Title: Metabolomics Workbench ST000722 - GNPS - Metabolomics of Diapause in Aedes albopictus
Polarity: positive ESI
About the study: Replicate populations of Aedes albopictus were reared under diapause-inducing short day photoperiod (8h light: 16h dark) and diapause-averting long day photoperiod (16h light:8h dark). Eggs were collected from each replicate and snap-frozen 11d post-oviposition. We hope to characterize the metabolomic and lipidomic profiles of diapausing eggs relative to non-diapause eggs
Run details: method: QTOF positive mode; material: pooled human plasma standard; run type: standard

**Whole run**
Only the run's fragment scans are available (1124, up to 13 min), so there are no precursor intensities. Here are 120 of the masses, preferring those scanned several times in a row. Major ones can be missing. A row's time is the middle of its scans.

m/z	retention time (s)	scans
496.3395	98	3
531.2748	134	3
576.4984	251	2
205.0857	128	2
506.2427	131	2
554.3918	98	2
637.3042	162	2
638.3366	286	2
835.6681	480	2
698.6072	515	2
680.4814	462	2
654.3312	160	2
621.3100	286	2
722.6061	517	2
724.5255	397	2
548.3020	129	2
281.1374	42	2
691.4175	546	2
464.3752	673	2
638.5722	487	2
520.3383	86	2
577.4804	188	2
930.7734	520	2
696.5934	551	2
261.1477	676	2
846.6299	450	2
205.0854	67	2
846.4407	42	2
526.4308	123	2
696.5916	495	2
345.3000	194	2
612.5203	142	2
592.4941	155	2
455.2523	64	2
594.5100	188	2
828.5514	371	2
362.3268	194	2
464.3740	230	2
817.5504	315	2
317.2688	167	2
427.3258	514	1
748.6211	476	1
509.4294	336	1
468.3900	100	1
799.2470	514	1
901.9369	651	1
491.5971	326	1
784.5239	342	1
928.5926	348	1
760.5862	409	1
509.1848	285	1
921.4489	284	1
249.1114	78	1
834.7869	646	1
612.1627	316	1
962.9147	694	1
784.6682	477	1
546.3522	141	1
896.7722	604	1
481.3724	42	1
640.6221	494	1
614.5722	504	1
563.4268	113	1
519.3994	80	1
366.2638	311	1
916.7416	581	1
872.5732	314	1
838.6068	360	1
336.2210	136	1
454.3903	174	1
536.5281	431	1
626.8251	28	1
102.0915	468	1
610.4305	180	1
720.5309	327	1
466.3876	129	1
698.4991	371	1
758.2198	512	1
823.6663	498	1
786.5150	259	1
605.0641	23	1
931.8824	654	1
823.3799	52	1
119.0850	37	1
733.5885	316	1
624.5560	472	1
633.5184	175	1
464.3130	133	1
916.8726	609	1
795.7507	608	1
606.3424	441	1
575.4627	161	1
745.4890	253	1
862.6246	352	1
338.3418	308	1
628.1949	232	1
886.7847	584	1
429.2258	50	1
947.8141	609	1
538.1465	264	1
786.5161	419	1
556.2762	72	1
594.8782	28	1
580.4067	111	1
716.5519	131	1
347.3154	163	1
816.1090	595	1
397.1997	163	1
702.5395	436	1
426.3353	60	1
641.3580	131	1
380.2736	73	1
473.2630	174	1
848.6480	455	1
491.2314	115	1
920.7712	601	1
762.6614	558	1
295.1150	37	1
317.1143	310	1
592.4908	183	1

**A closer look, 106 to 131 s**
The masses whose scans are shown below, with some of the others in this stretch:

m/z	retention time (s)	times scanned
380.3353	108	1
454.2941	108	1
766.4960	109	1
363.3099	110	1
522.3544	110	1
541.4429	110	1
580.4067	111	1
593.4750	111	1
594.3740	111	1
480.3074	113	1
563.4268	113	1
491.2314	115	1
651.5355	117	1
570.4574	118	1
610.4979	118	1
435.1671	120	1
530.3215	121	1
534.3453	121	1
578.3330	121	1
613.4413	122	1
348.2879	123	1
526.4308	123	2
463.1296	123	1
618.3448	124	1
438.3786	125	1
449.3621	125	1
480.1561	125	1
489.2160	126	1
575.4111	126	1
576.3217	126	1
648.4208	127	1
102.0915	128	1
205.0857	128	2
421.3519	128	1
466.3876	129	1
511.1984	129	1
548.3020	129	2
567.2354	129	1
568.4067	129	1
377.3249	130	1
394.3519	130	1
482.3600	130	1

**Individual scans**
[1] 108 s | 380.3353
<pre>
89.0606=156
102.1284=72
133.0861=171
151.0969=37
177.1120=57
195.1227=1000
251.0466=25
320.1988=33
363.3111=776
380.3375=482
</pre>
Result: [M+NH4]+ of C20H42O5; probably 3,6,9,12-Tetraoxatetracosan-1-ol, CCCCCCCCCCCCOCCOCCOCCOCCO or a near isomer. Confidence 0.79. Likely class: Organooxygen compounds.
Fragment ions: 380.3375: C20H46NO5+ precursor; 363.3111: C20H43O5+ loss of NH3; 195.1227: C8H19O5+ loss of C12H27N

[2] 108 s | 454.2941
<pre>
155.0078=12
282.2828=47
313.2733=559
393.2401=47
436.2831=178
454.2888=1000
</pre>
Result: Fragments are those of a lysophosphatidylethanolamine. Mass fits LPE 16:0, C21H44NO7P, as [M+H]+. Branching and the place of the chain on the backbone are not determined.
Fragment ions: 454.2888: C21H45NO7P+ precursor; 436.2831: C21H43NO6P+ loss of H2O; 393.2401: C19H38O6P+ loss of C2H7NO; 313.2733: C19H37O3+ loss of C2H8NO4P

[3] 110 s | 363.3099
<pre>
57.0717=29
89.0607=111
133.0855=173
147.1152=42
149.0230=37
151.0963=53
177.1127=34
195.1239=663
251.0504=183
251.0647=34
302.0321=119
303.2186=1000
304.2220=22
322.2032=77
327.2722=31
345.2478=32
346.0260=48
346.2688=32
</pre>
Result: Elutes with scan 1, and together they fit one molecule, C20H42O5, as [M+NH4]+ there and [M+H]+ here. That would make the ion C20H43O5+.

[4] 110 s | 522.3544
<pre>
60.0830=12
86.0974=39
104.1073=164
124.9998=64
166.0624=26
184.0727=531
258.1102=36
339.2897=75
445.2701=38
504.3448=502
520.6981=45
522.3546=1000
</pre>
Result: lysophosphatidylcholine; LPC 18:1; C26H52NO7P; [M+H]+. The chain is known only by its carbons and double bonds.
Fragment ions: 522.3546: C26H53NO7P+ precursor; 504.3448: C26H51NO6P+ loss of H2O; 445.2701: C23H42O6P+; 339.2897: C21H39O3+ loss of C5H14NO4P; 258.1102: C8H21NO6P+; 184.0727: C5H15NO4P+; 166.0624: C5H13NO3P+; 124.9998: C2H6O4P+; 104.1073: C5H14NO+; 86.0974: C5H12N+

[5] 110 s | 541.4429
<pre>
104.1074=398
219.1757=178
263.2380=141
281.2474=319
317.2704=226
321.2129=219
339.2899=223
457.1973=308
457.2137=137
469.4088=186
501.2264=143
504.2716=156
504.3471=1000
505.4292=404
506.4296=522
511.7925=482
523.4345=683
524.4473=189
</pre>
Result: Tentative composition C32H61O6+. This spectrum alone may not be enough to confirm it.

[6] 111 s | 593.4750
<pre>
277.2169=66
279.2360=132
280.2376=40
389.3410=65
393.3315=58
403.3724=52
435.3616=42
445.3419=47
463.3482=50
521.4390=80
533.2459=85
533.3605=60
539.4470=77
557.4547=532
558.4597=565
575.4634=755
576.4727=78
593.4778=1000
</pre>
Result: Ion formula C36H65O6+; adduct and structure open. Confidence 0.96.
Fragment ions: 593.4778: C36H65O6+ precursor; 576.4727: C36H64O5+•; 575.4634: C36H63O5+ loss of H2O; 558.4597: C36H62O4+•; 557.4547: C36H61O4+ loss of 2 H2O; 539.4470: C36H59O3+ loss of 3 H2O; 389.3410: C26H45O2+; 277.2169: C18H29O2+

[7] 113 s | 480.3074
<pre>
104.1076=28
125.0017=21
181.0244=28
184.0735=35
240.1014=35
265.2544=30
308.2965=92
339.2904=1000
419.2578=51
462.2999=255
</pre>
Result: LPE 18:1, C23H46NO7P, [M+H]+; lysophosphatidylethanolamine by its class-specific fragments.
Fragment ions: 462.2999: C23H45NO6P+ loss of H2O; 419.2578: C21H40O6P+ loss of C2H7NO; 339.2904: C21H39O3+ loss of C2H8NO4P; 308.2965: C20H38NO+ loss of C3H9O6P

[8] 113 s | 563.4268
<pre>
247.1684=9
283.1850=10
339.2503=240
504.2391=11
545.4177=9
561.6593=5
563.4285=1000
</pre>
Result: Tentative composition C32H60NaO6+. Another ion of the same compound would help confirm this. Confidence 0.71.

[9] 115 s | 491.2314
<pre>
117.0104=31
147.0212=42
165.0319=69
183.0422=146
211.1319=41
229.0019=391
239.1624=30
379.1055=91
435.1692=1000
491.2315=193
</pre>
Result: Tentative composition C23H41O7P2+. Confidence 0.59. Likely class: Benzene and substituted derivatives.
Fragment ions: 491.2315: C23H41O7P2+ precursor; 435.1692: C19H33O7P2+ loss of C4H8; 379.1055: C15H25O7P2+ loss of C8H16; 229.0019: C5H11O6P2+; 211.1319: C12H19O3+; 165.0319: C5H10O4P+; 147.0212: C5H8O3P+

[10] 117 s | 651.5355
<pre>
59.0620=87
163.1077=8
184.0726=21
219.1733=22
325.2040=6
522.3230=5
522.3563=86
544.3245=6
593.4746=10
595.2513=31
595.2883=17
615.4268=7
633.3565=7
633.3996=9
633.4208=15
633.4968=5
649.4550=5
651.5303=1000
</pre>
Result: Tentative composition C38H71N2O6+. Another ion of the same compound would help confirm this.

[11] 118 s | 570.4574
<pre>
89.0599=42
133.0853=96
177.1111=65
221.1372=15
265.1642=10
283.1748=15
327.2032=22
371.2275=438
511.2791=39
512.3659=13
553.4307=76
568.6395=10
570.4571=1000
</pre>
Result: C29H64NO9+; most likely C29H60O9 as [M+NH4]+. No structure assigned. Confidence 0.96. Likely class: Organooxygen compounds.
Fragment ions: 570.4571: C29H64NO9+ precursor; 553.4307: C29H61O9+ loss of NH3; 371.2275: C16H35O9+ loss of C13H29N; 327.2032: C14H31O8+; 177.1111: C8H17O4+; 133.0853: C6H13O3+; 89.0599: C4H9O2+
Chance of each structure for C29H60O9 [M+NH4]+: CCCCCCCCCCCC(C)OCCOCCOCCOCCOCCOCCOCCOCCO 0.23; CCCCCCCCCCCCCOCCOCCOCCOCCOCCOCCOCCOCCO 0.06; CCCCCCC(CCCCCC)OCCOCCOCCOCCOCCOCCOCCOCCO (in silico) 0.03; not listed 0.68

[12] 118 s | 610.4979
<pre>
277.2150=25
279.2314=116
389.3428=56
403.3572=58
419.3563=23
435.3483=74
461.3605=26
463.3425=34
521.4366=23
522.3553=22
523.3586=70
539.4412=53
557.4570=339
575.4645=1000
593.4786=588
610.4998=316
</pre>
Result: C36H68NO6+; most likely C36H64O6 as [M+NH4]+. No structure assigned. Confidence 0.99.
Fragment ions: 610.4998: C36H68NO6+ precursor; 593.4786: C36H65O6+ loss of NH3; 575.4645: C36H63O5+ loss of H2O + NH3; 557.4570: C36H61O4+ loss of 2 H2O + NH3; 435.3483: C27H47O4+ loss of C9H21NO2; 403.3572: C27H47O2+; 389.3428: C26H45O2+; 279.2314: C18H31O2+

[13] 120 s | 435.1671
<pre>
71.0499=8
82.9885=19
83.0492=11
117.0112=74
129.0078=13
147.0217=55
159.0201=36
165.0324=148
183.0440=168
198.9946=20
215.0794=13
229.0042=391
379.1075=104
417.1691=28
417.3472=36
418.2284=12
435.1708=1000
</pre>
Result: C19H33O7P2+; most likely C19H32O7P2 as [M+H]+. No structure assigned. Confidence 0.94. Likely class: Benzene and substituted derivatives.
Fragment ions: 435.1708: C19H33O7P2+ precursor; 379.1075: C15H25O7P2+ loss of C4H8; 183.0440: C12H7O2+; 159.0201: C6H8O3P+; 82.9885: H4O3P+
Chance of each structure for C19H32O7P2 [M+H]+: CC(C)(C)c1ccc(OP2OCC(CO)(COP(O)O)CO2)c(C(C)(C)C)c1 (in silico) 0.20; not listed 0.80

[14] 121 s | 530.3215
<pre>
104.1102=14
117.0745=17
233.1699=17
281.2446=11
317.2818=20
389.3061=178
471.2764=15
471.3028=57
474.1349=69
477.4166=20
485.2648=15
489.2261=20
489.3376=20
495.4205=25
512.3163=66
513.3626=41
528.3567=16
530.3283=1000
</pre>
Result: LPE 22:4, C27H48NO7P, [M+H]+; lysophosphatidylethanolamine by its class-specific fragments.
Fragment ions: 530.3283: C27H49NO7P+ precursor; 512.3163: C27H47NO6P+ loss of H2O; 485.2648: C25H42O7P+ loss of C2H7N; 389.3061: C25H41O3+ loss of C2H8NO4P; 317.2818: C22H37O+

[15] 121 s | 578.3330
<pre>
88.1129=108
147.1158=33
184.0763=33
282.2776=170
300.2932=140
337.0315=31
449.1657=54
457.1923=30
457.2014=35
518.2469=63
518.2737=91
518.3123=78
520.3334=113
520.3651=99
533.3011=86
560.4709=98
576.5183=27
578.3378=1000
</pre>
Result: Precursor loses C2H4O2 to 518.3123. Low-mass fragments fit 88.1129 C5H14N+. Formula: undetermined. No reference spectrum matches.

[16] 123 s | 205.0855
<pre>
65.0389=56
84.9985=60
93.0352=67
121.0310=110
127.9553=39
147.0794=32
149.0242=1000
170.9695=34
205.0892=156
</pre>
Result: Ion formula C12H13O3+; adduct and structure open. Confidence 1.00. Likely class: Benzene and substituted derivatives.
Fragment ions: 149.0242: C8H5O3+ loss of C4H8; 65.0389: C5H5+ loss of C7H8O3

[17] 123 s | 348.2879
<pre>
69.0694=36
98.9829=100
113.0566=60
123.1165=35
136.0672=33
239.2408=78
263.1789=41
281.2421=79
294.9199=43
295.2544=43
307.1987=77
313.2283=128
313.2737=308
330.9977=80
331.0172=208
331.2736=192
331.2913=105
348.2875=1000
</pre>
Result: Low-mass fragments fit 123.1165 C9H15+, 69.0694 C5H9+. Formula: undetermined. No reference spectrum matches.

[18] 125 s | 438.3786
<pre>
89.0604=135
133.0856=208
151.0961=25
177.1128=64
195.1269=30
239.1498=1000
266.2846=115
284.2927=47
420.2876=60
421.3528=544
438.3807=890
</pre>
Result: C23H52NO6+; most likely C23H48O6 as [M+NH4]+. No structure assigned. Confidence 0.98. Likely class: Organooxygen compounds.
Fragment ions: 438.3807: C23H52NO6+ precursor; 421.3528: C23H49O6+ loss of NH3; 239.1498: C10H23O6+ loss of C13H29N
Chance of each structure for C23H48O6 [M+NH4]+: 2-[2-[2-[2-(2-tridecoxyethoxy)ethoxy]ethoxy]ethoxy]ethanol, CCCCCCCCCCCCCOCCOCCOCCOCCOCCO 0.20; CCCCCCCCCCCC(C)OCCOCCOCCOCCOCCO (in silico) 0.08; CC(C)CC(C)CCCC(C)CCOCCOCCOCCOCCOCCO 0.03; not listed 0.69

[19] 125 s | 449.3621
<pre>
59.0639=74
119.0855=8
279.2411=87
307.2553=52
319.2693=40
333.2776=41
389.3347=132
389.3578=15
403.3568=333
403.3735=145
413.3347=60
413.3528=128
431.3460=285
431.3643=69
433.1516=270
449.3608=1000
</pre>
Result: Ion formula C28H49O4+; adduct and structure open. Another ion of the same compound would help confirm this.

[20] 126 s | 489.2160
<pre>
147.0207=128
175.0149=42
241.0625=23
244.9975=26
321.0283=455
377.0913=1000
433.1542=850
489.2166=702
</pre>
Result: Tentative composition C23H39O7P2+. Another ion of the same compound would help confirm this. Confidence 0.80.
Fragment ions: 489.2166: C23H39O7P2+ precursor; 433.1542: C19H31O7P2+ loss of C4H8; 377.0913: C15H23O7P2+ loss of C8H16; 321.0283: C11H15O7P2+ loss of C12H24; 175.0149: C6H8O4P+; 147.0207: C5H8O3P+

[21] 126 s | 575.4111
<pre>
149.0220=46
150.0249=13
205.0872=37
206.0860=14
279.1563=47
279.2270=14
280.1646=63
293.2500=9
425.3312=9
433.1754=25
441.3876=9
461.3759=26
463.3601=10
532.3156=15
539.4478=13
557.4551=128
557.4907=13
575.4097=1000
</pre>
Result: Tentative composition C29H60NaO9+. Another ion of the same compound would help confirm this.

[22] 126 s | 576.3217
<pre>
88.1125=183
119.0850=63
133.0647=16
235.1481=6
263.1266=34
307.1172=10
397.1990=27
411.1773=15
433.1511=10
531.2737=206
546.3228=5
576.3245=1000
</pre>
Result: Low-mass fragments fit 119.0850 C9H11+, 88.1125 C5H14N+. Formula: undetermined. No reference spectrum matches.

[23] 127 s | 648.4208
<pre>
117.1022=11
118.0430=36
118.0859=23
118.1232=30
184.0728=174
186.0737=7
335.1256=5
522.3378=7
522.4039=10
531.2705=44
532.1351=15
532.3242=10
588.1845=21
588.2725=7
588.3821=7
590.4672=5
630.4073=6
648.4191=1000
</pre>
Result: Low-mass fragments fit 118.1232 C6H16NO+, 118.0859 C5H12NO2+, 117.1022 C5H13N2O+. Formula: undetermined. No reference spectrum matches.

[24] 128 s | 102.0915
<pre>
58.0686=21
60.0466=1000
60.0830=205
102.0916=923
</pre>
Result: Tentative composition C5H12NO+.

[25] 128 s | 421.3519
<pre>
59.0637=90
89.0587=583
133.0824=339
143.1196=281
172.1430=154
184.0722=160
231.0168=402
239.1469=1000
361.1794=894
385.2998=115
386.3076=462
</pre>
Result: Appears at about the same time as scan 18, and together they fit one molecule, C23H48O6, as [M+NH4]+ there and [M+H]+ here. So this ion is probably C23H49O6+.

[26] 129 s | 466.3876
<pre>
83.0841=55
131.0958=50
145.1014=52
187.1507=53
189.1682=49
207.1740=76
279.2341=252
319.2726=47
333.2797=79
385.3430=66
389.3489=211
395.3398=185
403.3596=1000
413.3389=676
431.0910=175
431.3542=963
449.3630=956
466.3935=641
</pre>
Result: Precursor loses NH3 to 449.3630. Low-mass fragments fit 145.1014 C11H13+. Formula: undetermined. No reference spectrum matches.

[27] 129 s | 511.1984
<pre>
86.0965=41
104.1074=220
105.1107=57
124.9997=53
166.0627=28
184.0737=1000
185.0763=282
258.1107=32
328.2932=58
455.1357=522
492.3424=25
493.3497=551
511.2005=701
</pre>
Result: Precursor loses C4H8 to 455.1357. Low-mass fragments fit 104.1074 C5H14NO+. Formula: undetermined. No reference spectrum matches.

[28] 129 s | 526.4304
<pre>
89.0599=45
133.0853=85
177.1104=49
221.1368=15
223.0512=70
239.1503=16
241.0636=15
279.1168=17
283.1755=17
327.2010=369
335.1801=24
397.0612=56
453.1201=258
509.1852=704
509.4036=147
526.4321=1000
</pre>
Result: C27H60NO8+; most likely C27H56O8 as [M+NH4]+. No structure assigned.

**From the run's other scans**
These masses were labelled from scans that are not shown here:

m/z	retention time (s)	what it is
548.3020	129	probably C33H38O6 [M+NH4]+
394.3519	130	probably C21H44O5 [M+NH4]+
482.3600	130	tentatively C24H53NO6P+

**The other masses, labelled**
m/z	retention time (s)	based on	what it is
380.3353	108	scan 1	likely 3,6,9,12-Tetraoxatetracosan-1-ol or an isomer, C20H42O5 [M+NH4]+, usually a lab contaminant
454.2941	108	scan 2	LPE 16:0, C21H44NO7P [M+H]+
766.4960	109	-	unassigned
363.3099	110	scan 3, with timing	probably [M+H]+ of the molecule that gives 380.3353 (likely 3,6,9,12-Tetraoxatetracosan-1-ol or an isomer), usually a lab contaminant
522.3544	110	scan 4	LPC 18:1, C26H52NO7P [M+H]+
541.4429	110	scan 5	tentatively C32H61O6+
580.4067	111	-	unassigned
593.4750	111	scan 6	C36H65O6+
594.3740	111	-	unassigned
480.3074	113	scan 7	LPE 18:1, C23H46NO7P [M+H]+
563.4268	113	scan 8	tentatively C32H60NaO6+
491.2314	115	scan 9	tentatively C23H41O7P2+
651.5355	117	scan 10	tentatively C38H71N2O6+
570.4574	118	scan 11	probably C29H60O9 [M+NH4]+
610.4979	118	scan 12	probably C36H64O6 [M+NH4]+
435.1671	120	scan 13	probably C19H32O7P2 [M+H]+
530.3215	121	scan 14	LPE 22:4, C27H48NO7P [M+H]+
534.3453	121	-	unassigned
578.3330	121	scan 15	unassigned
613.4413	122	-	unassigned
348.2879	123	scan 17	unassigned
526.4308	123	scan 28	probably C27H56O8 [M+NH4]+
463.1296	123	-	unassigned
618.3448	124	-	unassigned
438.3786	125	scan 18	probably C23H48O6 [M+NH4]+
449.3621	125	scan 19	probably C28H49O4+
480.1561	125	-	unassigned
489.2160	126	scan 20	tentatively C23H39O7P2+
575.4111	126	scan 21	tentatively C29H60NaO9+
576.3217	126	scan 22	unassigned
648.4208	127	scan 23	unassigned
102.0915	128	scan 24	tentatively C5H12NO+
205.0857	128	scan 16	C12H13O3+
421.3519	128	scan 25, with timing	probably [M+H]+ of the molecule that gives 438.3786 (C23H48O6)
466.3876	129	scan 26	unassigned
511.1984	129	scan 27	unassigned
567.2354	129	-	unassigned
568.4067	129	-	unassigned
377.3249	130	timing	probably [M+H]+ of the molecule that gives 394.3519 (C21H44O5)

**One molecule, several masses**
- At 108 s, 2 masses probably come from one molecule, likely 3,6,9,12-Tetraoxatetracosan-1-ol or an isomer (C20H42O5), usually a lab contaminant: 380.3353 [M+NH4]+ and 363.3099 [M+H]+.
- At 125 s, 2 masses probably come from one molecule, C23H48O6: 438.3786 [M+NH4]+ and 421.3519 [M+H]+.
- At 130 s, 2 masses probably come from one molecule, C21H44O5: 394.3519 [M+NH4]+ and 377.3249 [M+H]+.